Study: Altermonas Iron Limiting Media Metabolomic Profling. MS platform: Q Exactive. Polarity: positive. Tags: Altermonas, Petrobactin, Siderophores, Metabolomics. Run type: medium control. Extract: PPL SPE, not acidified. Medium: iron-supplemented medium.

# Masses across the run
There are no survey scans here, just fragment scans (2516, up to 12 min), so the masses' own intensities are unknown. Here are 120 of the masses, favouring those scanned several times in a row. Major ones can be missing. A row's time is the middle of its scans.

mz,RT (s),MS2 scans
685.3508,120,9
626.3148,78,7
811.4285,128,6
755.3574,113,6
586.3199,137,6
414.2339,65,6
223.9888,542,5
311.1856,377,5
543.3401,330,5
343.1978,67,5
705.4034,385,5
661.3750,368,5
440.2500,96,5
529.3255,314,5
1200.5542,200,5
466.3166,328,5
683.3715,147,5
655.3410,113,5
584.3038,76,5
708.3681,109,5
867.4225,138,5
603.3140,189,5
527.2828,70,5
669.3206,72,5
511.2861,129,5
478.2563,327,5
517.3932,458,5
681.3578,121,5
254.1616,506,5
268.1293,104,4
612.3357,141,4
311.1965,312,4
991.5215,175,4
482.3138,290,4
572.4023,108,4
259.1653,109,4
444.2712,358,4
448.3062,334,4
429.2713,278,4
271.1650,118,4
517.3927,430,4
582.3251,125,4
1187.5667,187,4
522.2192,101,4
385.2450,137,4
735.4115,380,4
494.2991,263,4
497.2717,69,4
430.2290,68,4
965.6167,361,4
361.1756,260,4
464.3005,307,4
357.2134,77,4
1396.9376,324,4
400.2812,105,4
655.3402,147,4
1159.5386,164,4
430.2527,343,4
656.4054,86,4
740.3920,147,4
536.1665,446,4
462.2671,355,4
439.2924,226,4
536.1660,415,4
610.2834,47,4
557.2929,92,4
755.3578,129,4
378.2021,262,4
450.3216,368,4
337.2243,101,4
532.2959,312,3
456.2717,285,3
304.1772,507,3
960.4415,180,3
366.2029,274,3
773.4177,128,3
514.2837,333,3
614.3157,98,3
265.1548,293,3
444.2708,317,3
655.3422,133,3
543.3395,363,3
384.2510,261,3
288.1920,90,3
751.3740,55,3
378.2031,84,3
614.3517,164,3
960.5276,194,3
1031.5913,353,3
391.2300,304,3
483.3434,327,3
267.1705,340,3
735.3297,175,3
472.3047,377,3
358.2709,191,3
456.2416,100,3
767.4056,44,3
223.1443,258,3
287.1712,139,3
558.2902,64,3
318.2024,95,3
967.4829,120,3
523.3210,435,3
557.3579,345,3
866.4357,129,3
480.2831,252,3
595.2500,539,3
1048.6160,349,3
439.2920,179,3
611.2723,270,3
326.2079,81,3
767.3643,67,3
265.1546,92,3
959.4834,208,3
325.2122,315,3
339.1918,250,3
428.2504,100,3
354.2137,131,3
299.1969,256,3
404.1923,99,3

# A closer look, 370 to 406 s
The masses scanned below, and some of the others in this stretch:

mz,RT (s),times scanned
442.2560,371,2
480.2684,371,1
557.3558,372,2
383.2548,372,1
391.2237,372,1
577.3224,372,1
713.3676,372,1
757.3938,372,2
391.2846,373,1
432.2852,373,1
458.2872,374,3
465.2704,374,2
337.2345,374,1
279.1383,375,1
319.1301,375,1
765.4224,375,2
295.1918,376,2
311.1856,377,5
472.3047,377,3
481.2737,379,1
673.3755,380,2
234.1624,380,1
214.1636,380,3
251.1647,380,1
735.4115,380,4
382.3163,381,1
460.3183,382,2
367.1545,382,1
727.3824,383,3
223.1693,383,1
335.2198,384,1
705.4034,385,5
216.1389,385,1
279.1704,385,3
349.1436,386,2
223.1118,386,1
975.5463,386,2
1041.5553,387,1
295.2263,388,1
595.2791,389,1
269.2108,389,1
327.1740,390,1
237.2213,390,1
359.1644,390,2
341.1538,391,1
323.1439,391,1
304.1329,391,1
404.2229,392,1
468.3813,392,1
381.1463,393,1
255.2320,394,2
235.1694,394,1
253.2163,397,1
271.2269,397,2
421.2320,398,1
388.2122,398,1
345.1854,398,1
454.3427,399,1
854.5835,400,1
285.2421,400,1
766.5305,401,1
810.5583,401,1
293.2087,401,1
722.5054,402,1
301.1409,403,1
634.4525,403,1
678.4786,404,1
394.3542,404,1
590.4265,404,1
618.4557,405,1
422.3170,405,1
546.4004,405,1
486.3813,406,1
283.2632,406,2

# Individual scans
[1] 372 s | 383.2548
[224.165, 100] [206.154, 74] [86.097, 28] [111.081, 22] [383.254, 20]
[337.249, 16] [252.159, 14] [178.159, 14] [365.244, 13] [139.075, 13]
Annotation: Ion C20H35N2O5+, likely [M+H]+ of C20H34N2O5; structure open. Estimated probability 0.84. Class: Carboxylic acids and derivatives.
Annotated peaks: 383.254 = C20H35N2O5+ (precursor); 365.244 = C20H33N2O4+ (loss of H2O); 337.249 = C19H33N2O3+ (loss of CH2O2); 252.159 = C14H22NO3+ (loss of C6H13NO2); 224.165 = C13H22NO2+ (loss of C7H13NO3); 206.154 = C13H20NO+ (loss of C7H15NO4); 178.159 = C12H20N+; 139.075 = C8H11O2+; 111.081 = C7H11O+; 86.097 = C5H12N+

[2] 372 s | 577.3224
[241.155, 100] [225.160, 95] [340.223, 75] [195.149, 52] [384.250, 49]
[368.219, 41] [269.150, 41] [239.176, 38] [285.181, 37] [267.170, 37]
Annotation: Not annotated.

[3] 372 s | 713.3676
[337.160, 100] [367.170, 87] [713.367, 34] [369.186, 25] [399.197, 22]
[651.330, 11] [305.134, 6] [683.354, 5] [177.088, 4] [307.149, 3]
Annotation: Candidate ion formulas, none certain: C41H54NaO9+ 0.08.

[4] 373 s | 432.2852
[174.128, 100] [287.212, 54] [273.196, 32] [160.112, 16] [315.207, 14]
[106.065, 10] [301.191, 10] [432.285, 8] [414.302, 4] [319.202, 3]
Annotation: Candidate ion formulas, none certain: C24H38N3O4+ 0.58; C20H44NNaO5P+ 0.13. Top candidate: [M+H]+ of C24H37N3O4. Under C24H38N3O4+: peaks explained: 315.207 C19H27N2O2+, 301.191 C18H25N2O2+, 287.212 C18H27N2O+, 273.196 C17H25N2O+, 174.128 C12H16N+, 160.112 C11H14N+, 106.065 C7H8N+.

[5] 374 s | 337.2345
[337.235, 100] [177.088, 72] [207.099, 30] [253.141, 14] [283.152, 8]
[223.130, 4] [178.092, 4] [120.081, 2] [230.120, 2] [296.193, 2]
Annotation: Best ion formula, uncertain: C18H34NaO4+. Estimated probability 0.62.
Annotated peaks: 337.235 = C18H34NaO4+ (precursor); 253.141 = C12H22NaO4+ (loss of C6H12); 223.130 = C11H20NaO3+ (loss of C7H14O); 207.099 = C10H16NaO3+ (loss of C8H18O); 177.088 = C9H14NaO2+ (loss of C9H20O2)

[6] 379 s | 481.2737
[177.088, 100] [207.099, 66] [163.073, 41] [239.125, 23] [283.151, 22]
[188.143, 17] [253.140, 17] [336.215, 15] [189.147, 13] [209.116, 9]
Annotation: No confident match or formula.

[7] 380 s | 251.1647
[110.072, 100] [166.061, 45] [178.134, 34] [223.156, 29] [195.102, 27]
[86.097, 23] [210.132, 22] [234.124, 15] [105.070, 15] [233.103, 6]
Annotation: Mass differences fit C4H8 to 195.102. By mass alone: 105.070 C8H9+, 86.097 C5H12N+.

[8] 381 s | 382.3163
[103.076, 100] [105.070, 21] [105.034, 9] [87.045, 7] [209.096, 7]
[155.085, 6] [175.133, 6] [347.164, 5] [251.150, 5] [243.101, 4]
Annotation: By mass alone: 155.085 C12H11+, 105.070 C8H9+, 103.076 C5H11O2+, 87.045 C4H7O2+.

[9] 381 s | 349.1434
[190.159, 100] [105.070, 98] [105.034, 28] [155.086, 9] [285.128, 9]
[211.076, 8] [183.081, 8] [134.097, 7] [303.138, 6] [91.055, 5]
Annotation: Ion formula C22H21O4+; adduct and structure open. Estimated probability 0.99.
Annotated peaks: 303.138 = C21H19O2+ (loss of CH2O2); 285.128 = C21H17O+ (loss of CH2O2 + H2O); 211.076 = C14H11O2+ (loss of C8H10O2); 183.081 = C13H11O+ (loss of C9H10O3); 155.086 = C12H11+ (loss of C10H10O4); 105.070 = C8H9+; 105.034 = C7H5O+; 91.055 = C7H7+

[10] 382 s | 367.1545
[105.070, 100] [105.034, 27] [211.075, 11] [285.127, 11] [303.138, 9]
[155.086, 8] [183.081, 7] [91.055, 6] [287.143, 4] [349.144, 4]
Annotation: Best ion formula, uncertain: C22H23O5+. Estimated probability 0.56.
Annotated peaks: 303.138 = C21H19O2+ (loss of CH2O2 + H2O); 287.143 = C21H19O+ (loss of CH4O4); 285.127 = C21H17O+; 211.075 = C14H11O2+ (loss of C8H12O3); 183.081 = C13H11O+ (loss of C9H12O4); 155.086 = C12H11+; 105.070 = C8H9+; 105.034 = C7H5O+; 91.055 = C7H7+

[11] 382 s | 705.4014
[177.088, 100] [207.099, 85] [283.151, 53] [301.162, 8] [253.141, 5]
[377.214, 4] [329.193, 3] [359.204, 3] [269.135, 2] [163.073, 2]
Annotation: Candidate ion formulas, none certain: C33H62NaO14+ 0.28.

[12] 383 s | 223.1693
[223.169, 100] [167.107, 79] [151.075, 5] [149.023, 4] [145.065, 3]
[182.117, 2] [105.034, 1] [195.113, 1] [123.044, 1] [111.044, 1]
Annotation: Ion C14H23O2+, likely [M+H]+ of C14H22O2; structure open. Estimated probability 0.99.
Structure candidates for C14H22O2 [M+H]+, most likely first: 2,5-Di-tert-butylhydroquinone, CC(C)(C)c1cc(O)c(C(C)(C)C)cc1O (0.22); 2,6-Di-tert-butylhydroquinone, CC(C)(C)c1cc(O)cc(C(C)(C)C)c1O (0.08); 3,5-ditert-butylbenzene-1,2-diol, CC(C)(C)c1cc(O)c(O)c(C(C)(C)C)c1 (0.04); 2,5-dibutylbenzene-1,3-diol, CCCCc1cc(O)c(CCCC)c(O)c1 (0.04); something else (0.62)
Annotated peaks: 223.169 = C14H23O2+ (precursor); 167.107 = C10H15O2+ (loss of C4H8); 151.075 = C9H11O2+ (loss of C5H12)

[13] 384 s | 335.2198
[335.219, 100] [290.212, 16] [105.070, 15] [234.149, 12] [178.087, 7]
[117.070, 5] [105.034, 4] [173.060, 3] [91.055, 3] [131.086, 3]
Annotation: By mass alone: 131.086 C10H11+, 117.070 C9H9+, 105.070 C8H9+, 91.055 C7H7+.

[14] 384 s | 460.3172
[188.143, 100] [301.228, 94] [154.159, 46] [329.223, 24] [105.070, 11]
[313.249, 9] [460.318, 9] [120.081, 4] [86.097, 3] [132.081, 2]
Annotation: Ion formula C26H42N3O4+; adduct and structure open. Estimated probability 0.99. Class: Carboxylic acids and derivatives.
Annotated peaks: 460.318 = C26H42N3O4+ (precursor); 329.223 = C20H29N2O2+ (loss of C6H13NO2); 313.249 = C17H33N2O3+ (loss of C9H9NO); 301.228 = C19H29N2O+ (loss of C7H13NO3); 188.143 = C13H18N+; 154.159 = C10H20N+; 105.070 = C8H9+

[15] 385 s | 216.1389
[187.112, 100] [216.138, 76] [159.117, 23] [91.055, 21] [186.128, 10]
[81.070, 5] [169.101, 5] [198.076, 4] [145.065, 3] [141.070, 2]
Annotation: Ion formula C14H18NO+; adduct and structure open. Estimated probability 1.00.
Annotated peaks: 216.138 = C14H18NO+ (precursor); 187.112 = C13H15O+ (loss of CH3N); 186.128 = C13H16N+ (loss of CH2O); 169.101 = C13H13+ (loss of CH5NO); 159.117 = C12H15+ (loss of C2H3NO); 91.055 = C7H7+ (loss of C7H11NO); 81.070 = C6H9+ (loss of C8H9NO)

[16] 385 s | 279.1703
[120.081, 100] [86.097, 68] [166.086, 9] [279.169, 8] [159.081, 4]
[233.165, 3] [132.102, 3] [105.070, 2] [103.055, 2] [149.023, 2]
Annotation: [M+H]+ of C15H22N2O3; a weak lead is H-Phe-Leu-OH, CC(C)CC(NC(=O)C(N)Cc1ccccc1)C(=O)O or something close to it. Estimated probability 0.54. Class: Carboxylic acids and derivatives.
Annotated peaks: 279.169 = C15H23N2O3+ (precursor); 166.086 = C9H12NO2+ (loss of C6H11NO); 120.081 = C8H10N+ (loss of C7H13NO3); 86.097 = C5H12N+ (loss of C10H11NO3)

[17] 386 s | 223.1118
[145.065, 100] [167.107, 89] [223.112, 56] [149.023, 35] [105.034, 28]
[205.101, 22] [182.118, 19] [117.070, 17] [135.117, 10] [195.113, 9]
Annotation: Ion formula C16H15O+; adduct and structure open. Estimated probability 1.00.
Annotated peaks: 223.112 = C16H15O+ (precursor); 205.101 = C16H13+ (loss of H2O); 145.065 = C10H9O+ (loss of C6H6); 117.070 = C9H9+ (loss of C7H6O); 105.034 = C7H5O+ (loss of C9H10)

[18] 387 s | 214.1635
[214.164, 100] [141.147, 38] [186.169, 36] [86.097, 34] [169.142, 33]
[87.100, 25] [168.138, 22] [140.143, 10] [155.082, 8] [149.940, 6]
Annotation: Mass differences fit CO to 186.169, CH3NO to 169.142. By mass alone: 140.143 C9H18N+, 86.097 C5H12N+.

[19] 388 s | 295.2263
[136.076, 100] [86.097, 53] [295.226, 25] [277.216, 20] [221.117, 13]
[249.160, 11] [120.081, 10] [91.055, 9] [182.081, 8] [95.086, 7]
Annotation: Mass differences fit H2O to 277.216. By mass alone: 95.086 C7H11+, 91.055 C7H7+, 86.097 C5H12N+.

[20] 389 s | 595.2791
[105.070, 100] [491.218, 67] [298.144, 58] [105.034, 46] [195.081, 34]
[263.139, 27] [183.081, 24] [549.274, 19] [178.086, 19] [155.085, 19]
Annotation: The ion at 298.144 would be the monomer if this is a proton-bound dimer. Candidate ion formulas, none certain: C36H39N2O6+ 0.24. Mass differences fit CH2O2 to 549.274. By mass alone: 155.085 C12H11+, 105.070 C8H9+.

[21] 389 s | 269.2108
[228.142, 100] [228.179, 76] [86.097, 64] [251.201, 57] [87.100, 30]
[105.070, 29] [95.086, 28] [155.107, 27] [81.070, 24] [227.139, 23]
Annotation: Mass differences fit H2O to 251.201. By mass alone: 155.107 C9H15O2+, 95.086 C7H11+, 81.070 C6H9+.

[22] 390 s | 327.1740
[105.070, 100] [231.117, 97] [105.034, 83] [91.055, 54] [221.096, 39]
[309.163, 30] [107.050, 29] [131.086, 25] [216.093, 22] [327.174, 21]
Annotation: Candidate ion formulas, none certain: C24H23O+ 0.66; C16H27N2O3S+ 0.34. Under C24H23O+: assigned ions: 309.163 C24H21+, 231.117 C18H15+, 221.096 C16H13O+, 131.086 C10H11+, 107.050 C7H7O+, 105.070 C8H9+, 105.034 C7H5O+, 91.055 C7H7+. Mass differences fit H2O to 309.163.

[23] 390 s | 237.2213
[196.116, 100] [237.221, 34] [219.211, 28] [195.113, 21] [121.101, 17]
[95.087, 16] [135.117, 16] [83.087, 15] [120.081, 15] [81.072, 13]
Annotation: Mass differences fit H2O to 219.211. By mass alone: 135.117 C10H15+, 121.101 C9H13+.

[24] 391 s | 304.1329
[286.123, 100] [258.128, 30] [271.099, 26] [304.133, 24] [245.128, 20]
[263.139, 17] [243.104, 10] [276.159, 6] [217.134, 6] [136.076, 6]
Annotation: Ion C20H18NO2+, likely [M+H]+ of C20H17NO2; structure open. Estimated probability 0.86.
Annotated peaks: 304.133 = C20H18NO2+ (precursor); 286.123 = C20H16NO+ (loss of H2O); 271.099 = C19H13NO+•; 258.128 = C19H16N+ (loss of CH2O2); 136.076 = C8H10NO+ (loss of C12H8O)

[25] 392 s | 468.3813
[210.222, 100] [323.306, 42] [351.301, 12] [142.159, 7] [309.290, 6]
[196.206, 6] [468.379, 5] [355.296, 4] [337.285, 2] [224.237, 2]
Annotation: Candidate ion formulas, none certain: C26H50N3O4+ 0.19. By mass alone: 142.159 C9H20N+.

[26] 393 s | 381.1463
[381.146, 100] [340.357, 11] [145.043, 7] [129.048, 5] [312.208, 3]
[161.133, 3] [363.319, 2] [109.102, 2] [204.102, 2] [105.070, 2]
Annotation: By mass alone: 161.133 C12H17+, 109.102 C8H13+, 105.070 C8H9+.

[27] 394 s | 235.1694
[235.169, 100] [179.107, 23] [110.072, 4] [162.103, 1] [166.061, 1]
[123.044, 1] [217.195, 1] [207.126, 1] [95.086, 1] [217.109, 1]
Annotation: Ion C15H23O2+, likely [M+H]+ of C15H22O2; structure open. Estimated probability 0.85.
Structure candidates for C15H22O2 [M+H]+, most likely first: butan-2-yl 4-tert-butylbenzoate, CCC(C)OC(=O)c1ccc(C(C)(C)C)cc1 (0.13); butyl 4-tert-butylbenzoate, CCCCOC(=O)c1ccc(C(C)(C)C)cc1 (0.07); 7-butyl-2,2-dimethyl-3,4-dihydrochromen-6-ol, CCCCc1cc2c(cc1O)CCC(C)(C)O2 (0.04); butyl 4-(2-methylpropyl)benzoate, CCCCOC(=O)c1ccc(CC(C)C)cc1 (0.04); something else (0.72)
Annotated peaks: 235.169 = C15H23O2+ (precursor); 179.107 = C11H15O2+ (loss of C4H8); 123.044 = C7H7O2+ (loss of C8H16)

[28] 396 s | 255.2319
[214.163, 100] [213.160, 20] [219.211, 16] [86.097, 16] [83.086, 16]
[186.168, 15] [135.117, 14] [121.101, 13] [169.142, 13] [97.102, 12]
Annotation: Mass differences fit 2 H2O to 219.211. By mass alone: 97.102 C7H13+, 83.086 C6H11+.

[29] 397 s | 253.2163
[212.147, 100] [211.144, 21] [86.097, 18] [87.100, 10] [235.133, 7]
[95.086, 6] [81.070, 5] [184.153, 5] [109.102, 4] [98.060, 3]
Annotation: By mass alone: 95.086 C7H11+.

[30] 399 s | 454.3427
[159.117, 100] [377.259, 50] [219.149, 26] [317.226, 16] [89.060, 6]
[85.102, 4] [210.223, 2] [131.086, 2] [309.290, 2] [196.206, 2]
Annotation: Candidate ion formulas, none certain: C28H44N3O2+ 0.74. Top candidate: [M+H]+ of C28H43N3O2. Under C28H44N3O2+: fragment formulas: 377.259 C25H33N2O+, 219.149 C13H19N2O+, 159.117 C12H15+.

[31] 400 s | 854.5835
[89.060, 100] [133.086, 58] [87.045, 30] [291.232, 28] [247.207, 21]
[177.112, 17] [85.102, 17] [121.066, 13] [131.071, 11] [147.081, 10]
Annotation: [M+NH4]+ of C43H80O15; a weak lead is CCCCCCCCCc1ccc(OCCOCCOCCOCCOCCOCCOCCOCCOCCOCCOCCOCCOCCOCCO)cc1 or something close to it. Estimated probability 0.52.
Structure candidates for C43H80O15 [M+NH4]+, most likely first: CCCCCCCCCc1ccc(OCCOCCOCCOCCOCCOCCOCCOCCOCCOCCOCCOCCOCCOCCO)cc1 (0.33); CCC(C)CCC(CC)c1ccc(OCCOCCOCCOCCOCCOCCOCCOCCOCCOCCOCCOCCOCCOCCO)cc1 (0.06); CCCCCCC(C)(C)c1ccc(OCCOCCOCCOCCOCCOCCOCCOCCOCCOCCOCCOCCOCCOCCO)cc1 (0.04); something else (0.57)
Annotated peaks: 291.232 = C19H31O2+; 247.207 = C17H27O+; 177.112 = C8H17O4+; 147.081 = C10H11O+; 133.086 = C6H13O3+; 131.071 = C6H11O3+; 121.066 = C8H9O+; 89.060 = C4H9O2+; 87.045 = C4H7O2+; 85.102 = C6H13+

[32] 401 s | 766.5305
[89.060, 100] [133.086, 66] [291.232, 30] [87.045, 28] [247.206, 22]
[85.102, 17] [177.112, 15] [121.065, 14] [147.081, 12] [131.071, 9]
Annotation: [M+NH4]+ of C39H72O13; a weak lead is CCCCCCCCCc1ccc(OCCOCCOCCOCCOCCOCCOCCOCCOCCOCCOCCOCCO)cc1 or something close to it. Estimated probability 0.52.
Structure candidates for C39H72O13 [M+NH4]+, most likely first: CCCCCCCCCc1ccc(OCCOCCOCCOCCOCCOCCOCCOCCOCCOCCOCCOCCO)cc1 (0.33); CCCCCCC(C)(C)c1ccc(OCCOCCOCCOCCOCCOCCOCCOCCOCCOCCOCCOCCO)cc1 (0.04); something else (0.63)
Annotated peaks: 291.232 = C19H31O2+; 247.206 = C17H27O+; 177.112 = C8H17O4+; 147.081 = C10H11O+; 133.086 = C6H13O3+; 131.071 = C6H11O3+; 121.065 = C8H9O+; 89.060 = C4H9O2+; 87.045 = C4H7O2+; 85.102 = C6H13+

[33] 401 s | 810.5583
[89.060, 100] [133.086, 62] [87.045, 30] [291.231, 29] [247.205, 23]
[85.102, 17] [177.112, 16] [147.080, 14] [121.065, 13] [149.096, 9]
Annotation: [M+NH4]+ of C41H76O14; a weak lead is CCCCCCCCCc1ccc(OCCOCCOCCOCCOCCOCCOCCOCCOCCOCCOCCOCCOCCO)cc1 or something close to it. Estimated probability 0.52.
Structure candidates for C41H76O14 [M+NH4]+, most likely first: CCCCCCCCCc1ccc(OCCOCCOCCOCCOCCOCCOCCOCCOCCOCCOCCOCCOCCO)cc1 (0.23); CCCCCCC(C)(C)c1ccc(OCCOCCOCCOCCOCCOCCOCCOCCOCCOCCOCCOCCOCCO)cc1 (0.05); CCC(C)CCC(CC)c1ccc(OCCOCCOCCOCCOCCOCCOCCOCCOCCOCCOCCOCCOCCO)cc1 (0.05); CCCCCC(C)(CC)c1ccc(OCCOCCOCCOCCOCCOCCOCCOCCOCCOCCOCCOCCOCCO)cc1 (0.03); something else (0.64)
Annotated peaks: 291.231 = C19H31O2+; 247.205 = C17H27O+; 177.112 = C8H17O4+; 149.096 = C10H13O+; 147.080 = C10H11O+; 133.086 = C6H13O3+; 121.065 = C8H9O+; 89.060 = C4H9O2+; 87.045 = C4H7O2+; 85.102 = C6H13+

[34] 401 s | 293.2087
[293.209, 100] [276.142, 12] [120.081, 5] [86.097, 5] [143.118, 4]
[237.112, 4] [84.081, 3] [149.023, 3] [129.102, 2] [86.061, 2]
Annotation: By mass alone: 143.118 C7H15N2O+, 129.102 C6H13N2O+, 86.097 C5H12N+, 86.061 C4H8NO+, 84.081 C5H10N+.

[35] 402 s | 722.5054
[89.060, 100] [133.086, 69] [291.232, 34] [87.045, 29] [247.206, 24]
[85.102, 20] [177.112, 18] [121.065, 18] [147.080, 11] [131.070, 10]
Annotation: [M+NH4]+ of C37H68O12; a weak lead is CCCCCCCCCc1ccc(OCCOCCOCCOCCOCCOCCOCCOCCOCCOCCOCCO)cc1 or something close to it. Estimated probability 0.52. Class: Phenol ethers.
Structure candidates for C37H68O12 [M+NH4]+, most likely first: CCCCCCCCCc1ccc(OCCOCCOCCOCCOCCOCCOCCOCCOCCOCCOCCO)cc1 (0.34); CCCCCCC(C)(C)c1ccc(OCCOCCOCCOCCOCCOCCOCCOCCOCCOCCOCCO)cc1 (0.09); CCC(C)CCC(CC)c1ccc(OCCOCCOCCOCCOCCOCCOCCOCCOCCOCCOCCO)cc1 (0.04); something else (0.53)
Annotated peaks: 291.232 = C19H31O2+; 247.206 = C17H27O+; 177.112 = C8H17O4+; 147.080 = C10H11O+; 133.086 = C6H13O3+; 131.070 = C6H11O3+; 121.065 = C8H9O+; 89.060 = C4H9O2+; 87.045 = C4H7O2+; 85.102 = C6H13+

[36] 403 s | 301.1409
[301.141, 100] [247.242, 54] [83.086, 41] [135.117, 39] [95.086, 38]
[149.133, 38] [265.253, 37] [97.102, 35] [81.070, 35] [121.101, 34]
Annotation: By mass alone: 149.133 C11H17+, 135.117 C10H15+, 121.101 C9H13+, 97.102 C7H13+, 95.086 C7H11+, 83.086 C6H11+, 81.070 C6H9+.

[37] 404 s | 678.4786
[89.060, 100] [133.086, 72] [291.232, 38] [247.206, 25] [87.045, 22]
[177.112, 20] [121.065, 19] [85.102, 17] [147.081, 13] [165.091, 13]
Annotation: [M+NH4]+ of C35H64O11; a weak lead is CCCCCCCCCc1ccc(OCCOCCOCCOCCOCCOCCOCCOCCOCCOCCO)cc1 or something close to it. Estimated probability 0.52. Class: Phenol ethers.
Structure candidates for C35H64O11 [M+NH4]+, most likely first: CCCCCCCCCc1ccc(OCCOCCOCCOCCOCCOCCOCCOCCOCCOCCO)cc1 (0.18); CCCCCCC(C)(C)c1ccc(OCCOCCOCCOCCOCCOCCOCCOCCOCCOCCO)cc1 (0.14); CC(C)CC(C)CC(C)c1ccc(OCCOCCOCCOCCOCCOCCOCCOCCOCCOCCO)cc1 (0.06); something else (0.62)
Annotated peaks: 291.232 = C19H31O2+; 247.206 = C17H27O+; 177.112 = C8H17O4+; 165.091 = C10H13O2+; 147.081 = C10H11O+; 133.086 = C6H13O3+; 121.065 = C8H9O+; 89.060 = C4H9O2+; 87.045 = C4H7O2+; 85.102 = C6H13+

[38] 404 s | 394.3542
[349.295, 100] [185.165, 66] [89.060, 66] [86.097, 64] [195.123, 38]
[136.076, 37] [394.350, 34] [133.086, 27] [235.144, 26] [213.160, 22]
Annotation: Mass differences fit C2H7N to 349.295. By mass alone: 136.076 C8H10NO+, 133.086 C6H13O3+, 89.060 C4H9O2+, 86.097 C5H12N+.

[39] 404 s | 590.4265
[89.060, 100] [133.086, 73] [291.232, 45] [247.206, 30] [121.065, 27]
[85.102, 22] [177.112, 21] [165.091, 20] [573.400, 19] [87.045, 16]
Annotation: [M+NH4]+ of C31H56O9; a weak lead is CCCCCCCCCc1ccc(OCCOCCOCCOCCOCCOCCOCCOCCO)cc1 or something close to it. Estimated probability 0.52. Class: Phenol ethers.
Structure candidates for C31H56O9 [M+NH4]+, most likely first: CCCCCCCCCc1ccc(OCCOCCOCCOCCOCCOCCOCCOCCO)cc1 (0.30); CCCCCCC(C)(C)c1ccc(OCCOCCOCCOCCOCCOCCOCCOCCO)cc1 (0.20); something else (0.50)
Annotated peaks: 573.400 = C31H57O9+ (loss of NH3); 291.232 = C19H31O2+; 247.206 = C17H27O+; 165.091 = C10H13O2+; 121.065 = C8H9O+; 87.045 = C4H7O2+; 85.102 = C6H13+

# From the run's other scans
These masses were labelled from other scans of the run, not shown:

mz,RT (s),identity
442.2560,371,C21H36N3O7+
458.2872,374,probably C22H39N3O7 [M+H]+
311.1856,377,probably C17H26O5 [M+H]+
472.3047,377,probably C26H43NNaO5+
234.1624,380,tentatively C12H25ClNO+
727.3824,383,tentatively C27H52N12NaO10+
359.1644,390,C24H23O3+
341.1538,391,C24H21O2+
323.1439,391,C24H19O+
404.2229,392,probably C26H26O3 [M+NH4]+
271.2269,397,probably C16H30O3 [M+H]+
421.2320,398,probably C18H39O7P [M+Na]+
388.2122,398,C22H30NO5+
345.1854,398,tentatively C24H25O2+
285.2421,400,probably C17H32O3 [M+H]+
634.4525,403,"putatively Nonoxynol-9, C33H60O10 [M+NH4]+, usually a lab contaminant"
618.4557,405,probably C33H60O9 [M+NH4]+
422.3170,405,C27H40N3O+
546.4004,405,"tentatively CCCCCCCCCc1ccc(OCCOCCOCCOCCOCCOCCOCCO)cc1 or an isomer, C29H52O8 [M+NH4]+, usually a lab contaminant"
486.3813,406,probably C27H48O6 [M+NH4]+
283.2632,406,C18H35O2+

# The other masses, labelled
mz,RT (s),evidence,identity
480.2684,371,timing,probably [M+Na]+ of the molecule that gives 458.2872 (C22H39N3O7)
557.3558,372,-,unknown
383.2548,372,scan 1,probably C20H34N2O5 [M+H]+
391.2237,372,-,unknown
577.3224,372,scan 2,unknown
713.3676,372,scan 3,unknown
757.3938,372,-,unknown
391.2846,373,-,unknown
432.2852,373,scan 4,unknown
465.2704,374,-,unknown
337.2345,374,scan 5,tentatively C18H34NaO4+
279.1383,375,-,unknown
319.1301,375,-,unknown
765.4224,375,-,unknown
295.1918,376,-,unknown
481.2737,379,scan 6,unknown
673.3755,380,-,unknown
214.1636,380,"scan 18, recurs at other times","unknown (perhaps background, or a peak's tail)"
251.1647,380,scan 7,unknown
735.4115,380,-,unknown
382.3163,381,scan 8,unknown
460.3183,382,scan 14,C26H42N3O4+
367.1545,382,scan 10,tentatively C22H23O5+
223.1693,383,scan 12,probably C14H22O2 [M+H]+
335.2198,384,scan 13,unknown
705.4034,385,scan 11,unknown
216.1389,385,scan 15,C14H18NO+
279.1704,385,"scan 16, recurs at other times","tentatively H-Phe-Leu-OH or an isomer, C15H22N2O3 [M+H]+ (perhaps background, or a peak's tail)"
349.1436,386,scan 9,C22H21O4+
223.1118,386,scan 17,C16H15O+
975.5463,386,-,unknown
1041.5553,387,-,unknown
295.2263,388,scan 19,unknown
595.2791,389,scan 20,unknown
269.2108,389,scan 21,unknown
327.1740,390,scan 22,unknown
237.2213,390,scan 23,unknown
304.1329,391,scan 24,probably C20H17NO2 [M+H]+
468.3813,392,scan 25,unknown
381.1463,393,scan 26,unknown
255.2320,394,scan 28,unknown
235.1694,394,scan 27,probably C15H22O2 [M+H]+
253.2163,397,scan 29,unknown
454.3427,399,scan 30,unknown
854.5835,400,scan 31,"tentatively CCCCCCCCCc1ccc(OCCOCCOCCOCCOCCOCCOCCOCCOCCOCCOCCOCCOCCOCCO)cc1 or an isomer, C43H80O15 [M+NH4]+, usually a lab contaminant"
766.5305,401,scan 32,"tentatively CCCCCCCCCc1ccc(OCCOCCOCCOCCOCCOCCOCCOCCOCCOCCOCCOCCO)cc1 or an isomer, C39H72O13 [M+NH4]+, usually a lab contaminant"
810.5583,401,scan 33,"tentatively CCCCCCCCCc1ccc(OCCOCCOCCOCCOCCOCCOCCOCCOCCOCCOCCOCCOCCO)cc1 or an isomer, C41H76O14 [M+NH4]+, usually a lab contaminant"
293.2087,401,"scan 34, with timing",probably [M+Na]+ of the molecule that gives 271.2269 (C16H30O3)
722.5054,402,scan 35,"tentatively CCCCCCCCCc1ccc(OCCOCCOCCOCCOCCOCCOCCOCCOCCOCCOCCO)cc1 or an isomer, C37H68O12 [M+NH4]+, usually a lab contaminant"
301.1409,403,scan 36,unknown
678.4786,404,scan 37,"tentatively CCCCCCCCCc1ccc(OCCOCCOCCOCCOCCOCCOCCOCCOCCOCCO)cc1 or an isomer, C35H64O11 [M+NH4]+, usually a lab contaminant"
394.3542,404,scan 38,unknown
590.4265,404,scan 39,"tentatively CCCCCCCCCc1ccc(OCCOCCOCCOCCOCCOCCOCCOCCO)cc1 or an isomer, C31H56O9 [M+NH4]+, usually a lab contaminant"

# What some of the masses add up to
- At 374 s, 2 masses probably come from one molecule, C22H39N3O7: 458.2872 [M+H]+ and 480.2684 [M+Na]+.
- At 397 s, 2 masses probably come from one molecule, C16H30O3: 271.2269 [M+H]+ and 293.2087 [M+Na]+.